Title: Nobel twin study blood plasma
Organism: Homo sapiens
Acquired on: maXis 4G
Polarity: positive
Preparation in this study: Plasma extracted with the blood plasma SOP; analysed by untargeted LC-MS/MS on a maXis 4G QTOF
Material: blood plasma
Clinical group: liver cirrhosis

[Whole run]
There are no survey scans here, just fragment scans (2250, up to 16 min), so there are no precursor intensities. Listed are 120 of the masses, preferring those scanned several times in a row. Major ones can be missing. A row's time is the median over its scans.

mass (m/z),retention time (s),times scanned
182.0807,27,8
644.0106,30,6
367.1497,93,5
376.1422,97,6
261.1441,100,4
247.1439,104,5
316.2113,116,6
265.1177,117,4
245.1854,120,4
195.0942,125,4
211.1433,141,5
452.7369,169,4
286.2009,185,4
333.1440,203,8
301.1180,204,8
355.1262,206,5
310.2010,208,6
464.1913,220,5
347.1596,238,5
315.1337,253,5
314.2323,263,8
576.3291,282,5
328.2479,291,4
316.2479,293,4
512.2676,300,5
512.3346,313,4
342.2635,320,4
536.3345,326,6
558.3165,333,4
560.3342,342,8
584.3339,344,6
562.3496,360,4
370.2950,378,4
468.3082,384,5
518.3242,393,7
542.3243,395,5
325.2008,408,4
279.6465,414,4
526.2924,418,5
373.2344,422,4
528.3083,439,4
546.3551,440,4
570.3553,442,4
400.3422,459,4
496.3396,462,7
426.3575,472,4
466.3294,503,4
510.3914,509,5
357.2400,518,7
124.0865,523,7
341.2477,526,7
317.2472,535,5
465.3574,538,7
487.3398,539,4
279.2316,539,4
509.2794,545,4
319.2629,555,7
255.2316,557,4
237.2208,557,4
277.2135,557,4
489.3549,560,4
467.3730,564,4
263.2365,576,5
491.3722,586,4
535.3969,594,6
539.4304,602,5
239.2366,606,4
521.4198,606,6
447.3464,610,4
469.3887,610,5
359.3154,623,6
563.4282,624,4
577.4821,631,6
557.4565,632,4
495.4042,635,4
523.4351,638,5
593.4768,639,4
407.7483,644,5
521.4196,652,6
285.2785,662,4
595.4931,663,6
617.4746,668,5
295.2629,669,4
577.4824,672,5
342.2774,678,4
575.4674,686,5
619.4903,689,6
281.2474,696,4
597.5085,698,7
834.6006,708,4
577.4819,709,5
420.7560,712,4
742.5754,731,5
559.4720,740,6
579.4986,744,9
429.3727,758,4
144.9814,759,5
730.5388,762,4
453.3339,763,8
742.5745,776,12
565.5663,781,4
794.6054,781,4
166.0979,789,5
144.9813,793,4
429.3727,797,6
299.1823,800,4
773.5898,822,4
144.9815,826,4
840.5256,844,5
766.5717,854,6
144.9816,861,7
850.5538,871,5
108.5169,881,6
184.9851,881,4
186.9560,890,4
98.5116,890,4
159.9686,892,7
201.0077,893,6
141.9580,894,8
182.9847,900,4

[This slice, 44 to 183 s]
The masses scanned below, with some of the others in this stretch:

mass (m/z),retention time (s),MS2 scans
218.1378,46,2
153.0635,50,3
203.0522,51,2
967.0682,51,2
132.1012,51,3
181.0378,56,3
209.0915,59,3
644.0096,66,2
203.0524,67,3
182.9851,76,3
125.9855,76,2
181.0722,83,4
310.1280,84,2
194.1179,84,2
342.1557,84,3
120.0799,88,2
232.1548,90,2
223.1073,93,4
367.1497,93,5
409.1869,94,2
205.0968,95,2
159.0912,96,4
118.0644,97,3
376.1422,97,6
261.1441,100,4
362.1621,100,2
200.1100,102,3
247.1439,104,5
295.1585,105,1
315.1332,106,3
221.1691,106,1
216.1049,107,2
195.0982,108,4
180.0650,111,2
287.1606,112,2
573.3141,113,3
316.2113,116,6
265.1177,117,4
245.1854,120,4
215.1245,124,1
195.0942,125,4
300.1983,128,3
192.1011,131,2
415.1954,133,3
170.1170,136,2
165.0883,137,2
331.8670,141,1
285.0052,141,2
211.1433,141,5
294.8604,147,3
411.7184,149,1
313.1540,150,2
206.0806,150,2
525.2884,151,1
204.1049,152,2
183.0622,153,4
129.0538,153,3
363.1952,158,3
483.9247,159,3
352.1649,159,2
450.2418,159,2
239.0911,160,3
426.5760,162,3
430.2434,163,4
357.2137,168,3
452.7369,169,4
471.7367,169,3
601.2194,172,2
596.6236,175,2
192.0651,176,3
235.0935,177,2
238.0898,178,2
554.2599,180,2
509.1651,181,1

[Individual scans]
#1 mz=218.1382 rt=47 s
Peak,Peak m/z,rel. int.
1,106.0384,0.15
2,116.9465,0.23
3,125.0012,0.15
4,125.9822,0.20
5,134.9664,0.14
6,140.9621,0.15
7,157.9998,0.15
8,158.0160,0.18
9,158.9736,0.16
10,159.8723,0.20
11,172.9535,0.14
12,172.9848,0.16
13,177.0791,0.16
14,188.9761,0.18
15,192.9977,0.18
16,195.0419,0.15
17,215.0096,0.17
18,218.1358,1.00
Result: Not annotated.

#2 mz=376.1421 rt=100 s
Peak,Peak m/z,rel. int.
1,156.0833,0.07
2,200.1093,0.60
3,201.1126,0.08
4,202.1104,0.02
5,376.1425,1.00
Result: Ion formula probably C16H26NO7S+.
Peak formulas, by exact mass:
156.0833: C8H14NS+
200.1093: C10H18NOS+
376.1425: precursor
Possible structures for C16H25NO7S [M+H]+ (probability):
CC1OC2(CS1)C[N+]1(C3OC(C(=O)[O-])C(O)C(O)C3O)CCC2CC1: 12%
not listed: 88%

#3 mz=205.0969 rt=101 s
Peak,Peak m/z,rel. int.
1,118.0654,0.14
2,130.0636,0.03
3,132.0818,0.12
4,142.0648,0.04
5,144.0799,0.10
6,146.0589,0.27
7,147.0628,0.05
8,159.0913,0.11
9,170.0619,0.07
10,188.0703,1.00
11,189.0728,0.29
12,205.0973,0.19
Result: Likely formula C11H12N2O2 ([M+H]+, ion C11H13N2O2+). A better scan would help confirm this.
Peak formulas, by exact mass:
118.0654: C8H8N+ (loss of C3H5NO2)
144.0799: C10H10N+ (loss of CH3NO2)
146.0589: C9H8NO+ (loss of C2H5NO)
159.0913: C10H11N2+ (loss of CH2O2)
188.0703: C11H10NO2+ (loss of NH3)
205.0973: precursor
Possible structures for C11H12N2O2 [M+H]+ (probability):
Tryptophan, NC(Cc1c[nH]c2ccccc12)C(=O)O: 24%
not listed: 76%

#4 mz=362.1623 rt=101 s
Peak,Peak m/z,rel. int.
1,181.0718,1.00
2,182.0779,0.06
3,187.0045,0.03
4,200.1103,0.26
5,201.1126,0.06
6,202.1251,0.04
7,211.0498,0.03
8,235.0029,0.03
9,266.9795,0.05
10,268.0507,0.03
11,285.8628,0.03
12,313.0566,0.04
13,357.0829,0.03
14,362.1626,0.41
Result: Formula candidates: C16H28NO6S+ 0.12.

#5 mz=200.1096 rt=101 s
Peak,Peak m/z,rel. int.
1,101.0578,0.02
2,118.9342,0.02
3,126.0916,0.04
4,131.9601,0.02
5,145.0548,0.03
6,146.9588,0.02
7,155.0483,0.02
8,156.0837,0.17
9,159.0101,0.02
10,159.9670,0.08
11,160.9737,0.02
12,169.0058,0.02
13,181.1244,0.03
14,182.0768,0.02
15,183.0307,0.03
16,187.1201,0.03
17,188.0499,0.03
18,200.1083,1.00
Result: [M+H]+ of C10H17NOS; best candidate, uncertain: Cevimeline, CC1OC2(CS1)CN1CCC2CC1.

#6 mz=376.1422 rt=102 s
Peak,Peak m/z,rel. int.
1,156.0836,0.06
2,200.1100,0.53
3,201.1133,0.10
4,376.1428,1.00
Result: Ion formula probably C16H26NO7S+.
Peak formulas, by exact mass:
156.0836: C8H14NS+
200.1100: C10H18NOS+
376.1428: precursor
Possible structures for C16H25NO7S [M+H]+ (probability):
CC1OC2(CS1)C[N+]1(C3OC(C(=O)[O-])C(O)C(O)C3O)CCC2CC1: 12%
not listed: 88%

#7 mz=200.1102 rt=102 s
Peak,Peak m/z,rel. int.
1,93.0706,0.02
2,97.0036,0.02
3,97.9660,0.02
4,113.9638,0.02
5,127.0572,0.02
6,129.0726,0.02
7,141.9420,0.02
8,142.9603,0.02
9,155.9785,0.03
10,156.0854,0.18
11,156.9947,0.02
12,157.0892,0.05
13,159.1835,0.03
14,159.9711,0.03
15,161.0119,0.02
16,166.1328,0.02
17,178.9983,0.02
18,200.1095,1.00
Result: Ion formula probably C10H18NOS+.

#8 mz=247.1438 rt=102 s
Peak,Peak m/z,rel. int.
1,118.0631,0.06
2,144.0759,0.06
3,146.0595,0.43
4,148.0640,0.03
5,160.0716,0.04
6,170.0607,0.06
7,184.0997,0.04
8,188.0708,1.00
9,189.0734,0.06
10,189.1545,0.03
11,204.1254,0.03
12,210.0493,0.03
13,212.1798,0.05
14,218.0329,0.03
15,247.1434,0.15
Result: Ion formula C14H19N2O2+; adduct and structure open.

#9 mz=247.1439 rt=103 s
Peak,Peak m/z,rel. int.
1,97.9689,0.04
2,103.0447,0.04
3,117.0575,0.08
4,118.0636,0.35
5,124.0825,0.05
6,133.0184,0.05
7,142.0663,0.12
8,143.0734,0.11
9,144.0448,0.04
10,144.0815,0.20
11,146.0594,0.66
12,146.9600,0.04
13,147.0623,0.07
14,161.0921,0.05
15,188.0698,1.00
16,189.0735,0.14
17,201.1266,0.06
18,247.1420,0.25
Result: Ion formula C14H19N2O2+; adduct and structure open. A better scan would help confirm this.
Peak formulas, by exact mass:
118.0636: C8H8N+
146.0594: C9H8NO+
188.0698: C11H10NO2+ (loss of C3H9N)
247.1420: precursor

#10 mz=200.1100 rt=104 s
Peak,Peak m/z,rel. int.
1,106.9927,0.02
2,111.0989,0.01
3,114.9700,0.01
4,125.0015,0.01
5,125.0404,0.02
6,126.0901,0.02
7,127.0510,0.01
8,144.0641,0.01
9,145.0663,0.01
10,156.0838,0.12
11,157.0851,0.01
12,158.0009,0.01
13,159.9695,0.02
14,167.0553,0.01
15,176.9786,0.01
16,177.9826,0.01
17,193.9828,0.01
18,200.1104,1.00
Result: [M+H]+ of C10H17NOS; best candidate, uncertain: Cevimeline, CC1OC2(CS1)CN1CCC2CC1.
Peak formulas, by exact mass:
125.0404: C7H9S+ (loss of C3H9NO)
126.0901: C7H12NO+ (loss of C3H6S)
156.0838: C8H14NS+ (loss of C2H4O)
200.1104: precursor
Possible structures for C10H17NOS [M+H]+ (probability):
Cevimeline, CC1OC2(CS1)CN1CCC2CC1: 56%
CC(=O)C1C2CCSCC2CN1C: 4%
CC1OC2(CS1)CC1CCN2CC1: 3%
not listed: 37%

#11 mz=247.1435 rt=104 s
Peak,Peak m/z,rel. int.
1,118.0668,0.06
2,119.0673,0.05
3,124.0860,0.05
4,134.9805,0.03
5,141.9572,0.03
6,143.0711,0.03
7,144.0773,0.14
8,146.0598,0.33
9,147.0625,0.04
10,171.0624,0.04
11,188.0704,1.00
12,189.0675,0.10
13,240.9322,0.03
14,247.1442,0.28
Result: Ion formula C14H19N2O2+; adduct and structure open. A better scan would help confirm this.
Peak formulas, by exact mass:
146.0598: C9H8NO+
188.0704: C11H10NO2+ (loss of C3H9N)
247.1442: precursor

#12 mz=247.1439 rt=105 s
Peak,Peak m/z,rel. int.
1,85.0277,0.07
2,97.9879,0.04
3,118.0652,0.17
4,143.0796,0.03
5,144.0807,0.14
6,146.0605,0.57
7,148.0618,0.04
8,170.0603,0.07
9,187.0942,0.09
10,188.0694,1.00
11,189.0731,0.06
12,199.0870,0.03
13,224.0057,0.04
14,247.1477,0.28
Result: Ion formula C14H19N2O2+; adduct and structure open. A better scan would help confirm this.
Peak formulas, by exact mass:
85.0277: C4H5O2+
118.0652: C8H8N+
144.0807: C10H10N+
188.0694: C11H10NO2+ (loss of C3H9N)

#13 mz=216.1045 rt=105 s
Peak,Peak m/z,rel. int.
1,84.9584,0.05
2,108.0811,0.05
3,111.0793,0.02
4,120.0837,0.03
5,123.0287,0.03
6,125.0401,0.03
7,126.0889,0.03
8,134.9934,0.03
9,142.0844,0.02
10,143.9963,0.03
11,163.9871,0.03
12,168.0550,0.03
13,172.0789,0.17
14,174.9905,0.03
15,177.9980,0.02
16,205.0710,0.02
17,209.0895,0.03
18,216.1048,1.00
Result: Neutral losses: C3H9NO2 to 125.0401.

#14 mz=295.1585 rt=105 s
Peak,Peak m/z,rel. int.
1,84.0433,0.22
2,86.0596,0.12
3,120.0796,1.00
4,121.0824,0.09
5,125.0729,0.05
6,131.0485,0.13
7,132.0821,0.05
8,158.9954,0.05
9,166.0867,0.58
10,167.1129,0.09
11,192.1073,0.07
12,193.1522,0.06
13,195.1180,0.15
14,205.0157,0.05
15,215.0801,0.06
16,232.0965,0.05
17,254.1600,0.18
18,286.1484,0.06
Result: Fragments with one fitting formula: 120.0796 C8H10N+, 86.0596 C4H8NO+, 84.0433 C4H6NO+. Possible markers: 120.0796 (phenylalanine immonium), 84.0433 (glutamate or glutamine fragment).

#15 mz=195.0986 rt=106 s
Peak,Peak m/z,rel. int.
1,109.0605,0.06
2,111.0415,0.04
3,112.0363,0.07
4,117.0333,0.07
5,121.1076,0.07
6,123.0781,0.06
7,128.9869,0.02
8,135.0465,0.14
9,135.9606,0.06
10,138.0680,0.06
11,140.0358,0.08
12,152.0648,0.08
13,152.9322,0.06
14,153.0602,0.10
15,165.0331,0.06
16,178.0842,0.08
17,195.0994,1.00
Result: Ion formula probably C9H16NaO3+. A better scan would help confirm this.

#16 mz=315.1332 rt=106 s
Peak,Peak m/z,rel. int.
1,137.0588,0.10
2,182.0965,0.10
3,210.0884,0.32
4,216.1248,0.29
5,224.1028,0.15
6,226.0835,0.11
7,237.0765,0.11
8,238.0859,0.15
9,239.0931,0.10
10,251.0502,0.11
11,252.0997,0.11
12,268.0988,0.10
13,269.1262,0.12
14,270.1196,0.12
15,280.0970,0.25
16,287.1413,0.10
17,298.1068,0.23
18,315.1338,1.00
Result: Ion formula C17H19N2O4+; adduct and structure open.

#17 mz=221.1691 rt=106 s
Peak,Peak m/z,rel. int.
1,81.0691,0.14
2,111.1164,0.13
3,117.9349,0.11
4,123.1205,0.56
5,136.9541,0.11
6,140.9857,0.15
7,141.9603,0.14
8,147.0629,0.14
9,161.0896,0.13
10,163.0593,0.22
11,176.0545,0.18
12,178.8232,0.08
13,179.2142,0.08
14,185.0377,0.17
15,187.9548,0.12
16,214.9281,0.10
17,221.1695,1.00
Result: No annotation.

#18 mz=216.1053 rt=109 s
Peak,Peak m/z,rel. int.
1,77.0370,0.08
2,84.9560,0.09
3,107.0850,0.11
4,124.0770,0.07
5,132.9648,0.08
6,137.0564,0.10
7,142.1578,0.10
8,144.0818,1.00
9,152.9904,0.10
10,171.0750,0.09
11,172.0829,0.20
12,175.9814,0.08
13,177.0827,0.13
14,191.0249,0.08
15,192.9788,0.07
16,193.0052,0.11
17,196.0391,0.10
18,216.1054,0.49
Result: Fragments with one fitting formula: 107.0850 C8H11+.

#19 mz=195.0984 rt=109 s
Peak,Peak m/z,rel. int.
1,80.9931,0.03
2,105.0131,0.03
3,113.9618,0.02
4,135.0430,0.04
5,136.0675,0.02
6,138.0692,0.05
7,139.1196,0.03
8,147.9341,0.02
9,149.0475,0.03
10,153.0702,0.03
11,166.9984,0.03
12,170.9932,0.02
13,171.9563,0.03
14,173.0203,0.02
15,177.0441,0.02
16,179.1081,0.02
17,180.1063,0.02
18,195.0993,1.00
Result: Ion formula probably C9H16NaO3+. A better scan would help confirm this.

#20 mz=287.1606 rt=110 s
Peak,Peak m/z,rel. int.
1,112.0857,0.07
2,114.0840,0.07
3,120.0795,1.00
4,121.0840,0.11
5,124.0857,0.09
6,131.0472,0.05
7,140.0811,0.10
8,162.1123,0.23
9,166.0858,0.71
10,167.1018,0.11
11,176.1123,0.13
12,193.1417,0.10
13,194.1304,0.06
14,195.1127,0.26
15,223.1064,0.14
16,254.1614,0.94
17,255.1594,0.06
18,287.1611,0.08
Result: Fragments with one fitting formula: 166.0858 C9H12NO2+, 162.1123 C7H16NO3+, 140.0811 C6H10N3O+, 124.0857 C6H10N3+, 120.0795 C8H10N+, 112.0857 C5H10N3+. Possible markers: 120.0795 (phenylalanine immonium). Formula candidates: C13H23N2O5+ 0.12.

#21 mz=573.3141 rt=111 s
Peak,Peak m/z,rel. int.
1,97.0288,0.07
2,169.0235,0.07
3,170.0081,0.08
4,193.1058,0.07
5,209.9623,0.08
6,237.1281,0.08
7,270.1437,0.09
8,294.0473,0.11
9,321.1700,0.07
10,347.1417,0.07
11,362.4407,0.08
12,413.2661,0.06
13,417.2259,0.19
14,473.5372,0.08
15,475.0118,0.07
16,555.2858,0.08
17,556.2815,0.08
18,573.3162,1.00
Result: Fragments with one fitting formula: 170.0081 C6H4NO5+, 169.0235 C6H5N2O4+.

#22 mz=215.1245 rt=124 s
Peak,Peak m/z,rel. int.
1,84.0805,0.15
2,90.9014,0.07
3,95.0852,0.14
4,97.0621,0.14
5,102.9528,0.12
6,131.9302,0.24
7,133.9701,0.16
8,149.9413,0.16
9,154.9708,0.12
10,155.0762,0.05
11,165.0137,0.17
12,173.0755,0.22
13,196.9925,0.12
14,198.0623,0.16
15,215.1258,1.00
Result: Fragments with one fitting formula: 84.0805 C5H10N+. Possible markers: 84.0805 (lysine or pipecolate immonium).

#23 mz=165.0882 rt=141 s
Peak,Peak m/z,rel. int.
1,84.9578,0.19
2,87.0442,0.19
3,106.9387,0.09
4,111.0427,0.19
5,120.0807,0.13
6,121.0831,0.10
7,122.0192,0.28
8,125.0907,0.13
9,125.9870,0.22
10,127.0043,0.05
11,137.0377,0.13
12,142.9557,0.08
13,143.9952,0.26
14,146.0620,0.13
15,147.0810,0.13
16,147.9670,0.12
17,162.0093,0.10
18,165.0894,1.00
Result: Fragments with one fitting formula: 120.0807 C8H10N+, 87.0442 C4H7O2+. Possible markers: 120.0807 (phenylalanine immonium).

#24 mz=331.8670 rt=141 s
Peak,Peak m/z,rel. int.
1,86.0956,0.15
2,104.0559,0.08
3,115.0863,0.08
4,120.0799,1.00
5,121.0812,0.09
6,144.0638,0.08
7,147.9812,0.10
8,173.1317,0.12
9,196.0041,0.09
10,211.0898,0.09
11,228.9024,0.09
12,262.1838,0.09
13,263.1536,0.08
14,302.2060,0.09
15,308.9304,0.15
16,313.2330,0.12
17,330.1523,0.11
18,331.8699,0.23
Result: Fragments with one fitting formula: 120.0799 C8H10N+, 115.0863 C5H11N2O+, 86.0956 C5H12N+. Possible markers: 120.0799 (phenylalanine immonium), 86.0956 (leucine or isoleucine immonium).

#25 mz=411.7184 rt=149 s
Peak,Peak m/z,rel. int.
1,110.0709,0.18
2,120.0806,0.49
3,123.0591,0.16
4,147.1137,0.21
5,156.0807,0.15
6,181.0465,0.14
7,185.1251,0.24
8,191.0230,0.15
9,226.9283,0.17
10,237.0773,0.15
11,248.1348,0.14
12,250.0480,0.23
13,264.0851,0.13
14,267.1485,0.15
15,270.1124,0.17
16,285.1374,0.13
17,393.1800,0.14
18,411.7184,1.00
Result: Fragments with one fitting formula: 156.0807 C11H10N+, 120.0806 C8H10N+, 110.0709 C5H8N3+. Possible markers: 120.0806 (phenylalanine immonium), 110.0709 (histidine immonium).

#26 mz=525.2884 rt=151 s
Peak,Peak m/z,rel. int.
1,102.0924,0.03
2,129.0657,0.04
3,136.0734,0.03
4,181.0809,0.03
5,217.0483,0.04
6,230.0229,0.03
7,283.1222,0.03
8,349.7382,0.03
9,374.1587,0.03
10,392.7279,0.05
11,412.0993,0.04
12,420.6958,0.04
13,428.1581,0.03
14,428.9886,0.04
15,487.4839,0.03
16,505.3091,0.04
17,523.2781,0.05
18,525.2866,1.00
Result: Ion formula probably C22H46NaO12+. This ion alone may not settle the call.

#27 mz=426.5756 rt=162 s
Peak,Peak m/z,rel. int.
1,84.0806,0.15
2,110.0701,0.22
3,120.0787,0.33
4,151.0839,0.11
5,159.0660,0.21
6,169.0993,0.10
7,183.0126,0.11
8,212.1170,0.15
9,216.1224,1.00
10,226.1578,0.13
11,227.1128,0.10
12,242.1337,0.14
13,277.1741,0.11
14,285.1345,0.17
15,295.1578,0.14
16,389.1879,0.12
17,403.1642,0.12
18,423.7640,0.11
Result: Fragments with one fitting formula: 110.0701 C5H8N3+, 84.0806 C5H10N+. Possible markers: 110.0701 (histidine immonium).

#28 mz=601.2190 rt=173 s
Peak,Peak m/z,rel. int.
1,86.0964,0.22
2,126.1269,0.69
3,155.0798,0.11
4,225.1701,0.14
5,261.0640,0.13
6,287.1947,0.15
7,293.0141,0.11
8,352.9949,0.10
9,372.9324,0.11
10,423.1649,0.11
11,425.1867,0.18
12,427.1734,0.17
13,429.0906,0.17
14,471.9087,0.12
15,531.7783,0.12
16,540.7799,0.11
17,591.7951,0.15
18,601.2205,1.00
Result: Neutral losses: C6H8O6 to 425.1867. Fragments with one fitting formula: 126.1269 C8H16N+, 86.0964 C5H12N+. Possible markers: 86.0964 (leucine or isoleucine immonium).

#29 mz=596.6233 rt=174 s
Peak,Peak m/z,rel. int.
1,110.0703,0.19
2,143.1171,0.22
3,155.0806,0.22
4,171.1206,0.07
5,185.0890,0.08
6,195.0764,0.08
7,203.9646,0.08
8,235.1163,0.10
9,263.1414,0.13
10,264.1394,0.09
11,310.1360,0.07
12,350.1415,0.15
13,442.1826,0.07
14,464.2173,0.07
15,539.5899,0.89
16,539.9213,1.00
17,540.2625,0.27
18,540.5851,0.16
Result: Fragments with one fitting formula: 155.0806 C7H11N2O2+, 143.1171 C7H15N2O+, 110.0703 C5H8N3+. Possible markers: 110.0703 (histidine immonium).

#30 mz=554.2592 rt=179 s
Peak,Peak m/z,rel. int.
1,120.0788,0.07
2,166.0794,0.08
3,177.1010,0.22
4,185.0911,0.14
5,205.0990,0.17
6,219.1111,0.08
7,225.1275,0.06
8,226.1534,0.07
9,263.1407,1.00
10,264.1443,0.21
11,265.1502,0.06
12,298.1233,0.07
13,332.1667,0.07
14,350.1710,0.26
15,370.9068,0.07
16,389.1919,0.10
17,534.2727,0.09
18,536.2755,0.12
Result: Ion formula probably C28H36N5O7+.
Peak formulas, by exact mass:
177.1010: C10H13N2O+
185.0911: C8H13N2O3+
219.1111: C12H15N2O2+
226.1534: C11H20N3O2+
389.1919: C20H27N3O5+•

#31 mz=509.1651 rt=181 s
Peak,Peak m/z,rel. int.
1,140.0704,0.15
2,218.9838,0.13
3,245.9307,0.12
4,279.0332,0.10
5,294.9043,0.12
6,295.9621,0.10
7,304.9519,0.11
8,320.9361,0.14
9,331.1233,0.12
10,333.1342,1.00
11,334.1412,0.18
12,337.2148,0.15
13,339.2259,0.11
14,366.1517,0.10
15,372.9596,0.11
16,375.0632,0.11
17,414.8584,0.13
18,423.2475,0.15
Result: Ion formula probably C22H30NaO12+. A better scan would help confirm this.

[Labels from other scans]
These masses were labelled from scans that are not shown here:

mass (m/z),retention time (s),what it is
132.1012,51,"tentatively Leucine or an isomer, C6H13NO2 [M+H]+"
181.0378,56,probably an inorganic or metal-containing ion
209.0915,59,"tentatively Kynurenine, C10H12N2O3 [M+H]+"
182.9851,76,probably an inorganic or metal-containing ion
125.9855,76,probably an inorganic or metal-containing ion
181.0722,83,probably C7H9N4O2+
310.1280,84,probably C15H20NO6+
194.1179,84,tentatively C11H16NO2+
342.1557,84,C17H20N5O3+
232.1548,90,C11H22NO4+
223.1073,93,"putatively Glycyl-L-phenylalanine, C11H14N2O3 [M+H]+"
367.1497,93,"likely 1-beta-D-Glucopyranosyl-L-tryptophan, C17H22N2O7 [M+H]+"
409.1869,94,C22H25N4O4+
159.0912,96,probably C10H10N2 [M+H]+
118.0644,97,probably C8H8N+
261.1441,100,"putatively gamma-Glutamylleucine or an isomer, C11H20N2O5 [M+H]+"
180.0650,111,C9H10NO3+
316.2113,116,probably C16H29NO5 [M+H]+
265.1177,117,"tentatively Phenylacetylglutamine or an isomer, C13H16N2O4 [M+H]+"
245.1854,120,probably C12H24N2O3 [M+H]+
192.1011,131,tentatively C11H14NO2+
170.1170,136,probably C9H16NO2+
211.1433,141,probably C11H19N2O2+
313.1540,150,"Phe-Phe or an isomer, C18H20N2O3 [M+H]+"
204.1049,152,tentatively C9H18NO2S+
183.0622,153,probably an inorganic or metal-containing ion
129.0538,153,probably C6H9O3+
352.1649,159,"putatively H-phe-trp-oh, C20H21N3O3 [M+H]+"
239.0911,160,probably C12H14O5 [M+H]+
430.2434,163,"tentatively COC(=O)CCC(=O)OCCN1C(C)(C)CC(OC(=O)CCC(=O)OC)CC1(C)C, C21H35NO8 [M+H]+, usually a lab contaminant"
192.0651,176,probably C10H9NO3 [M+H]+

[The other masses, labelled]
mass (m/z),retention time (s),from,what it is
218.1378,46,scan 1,unknown
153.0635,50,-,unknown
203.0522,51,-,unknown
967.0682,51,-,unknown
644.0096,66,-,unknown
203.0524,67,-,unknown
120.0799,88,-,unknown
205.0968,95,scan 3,probably C11H12N2O2 [M+H]+
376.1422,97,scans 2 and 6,tentatively C16H26NO7S+
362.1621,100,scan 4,unknown
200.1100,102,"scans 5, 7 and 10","tentatively Cevimeline, C10H17NOS [M+H]+"
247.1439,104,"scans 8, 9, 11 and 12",probably C14H19N2O2+
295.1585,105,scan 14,unknown
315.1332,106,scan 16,probably C17H19N2O4+
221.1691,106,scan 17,unknown
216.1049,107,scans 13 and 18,unknown
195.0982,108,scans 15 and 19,tentatively C9H16NaO3+
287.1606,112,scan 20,unknown
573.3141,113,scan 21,unknown
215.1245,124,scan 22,unknown
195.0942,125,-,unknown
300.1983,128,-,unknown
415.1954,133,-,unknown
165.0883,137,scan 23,unknown
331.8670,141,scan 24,unknown
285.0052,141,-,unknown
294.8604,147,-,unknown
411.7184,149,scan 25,unknown
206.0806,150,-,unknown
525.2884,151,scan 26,tentatively C22H46NaO12+
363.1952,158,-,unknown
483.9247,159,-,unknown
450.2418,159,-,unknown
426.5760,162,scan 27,unknown
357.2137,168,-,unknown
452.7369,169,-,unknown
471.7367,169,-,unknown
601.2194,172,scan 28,unknown
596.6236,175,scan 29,unknown
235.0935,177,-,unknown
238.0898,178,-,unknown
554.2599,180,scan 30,tentatively C28H36N5O7+
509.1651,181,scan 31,tentatively C22H30NaO12+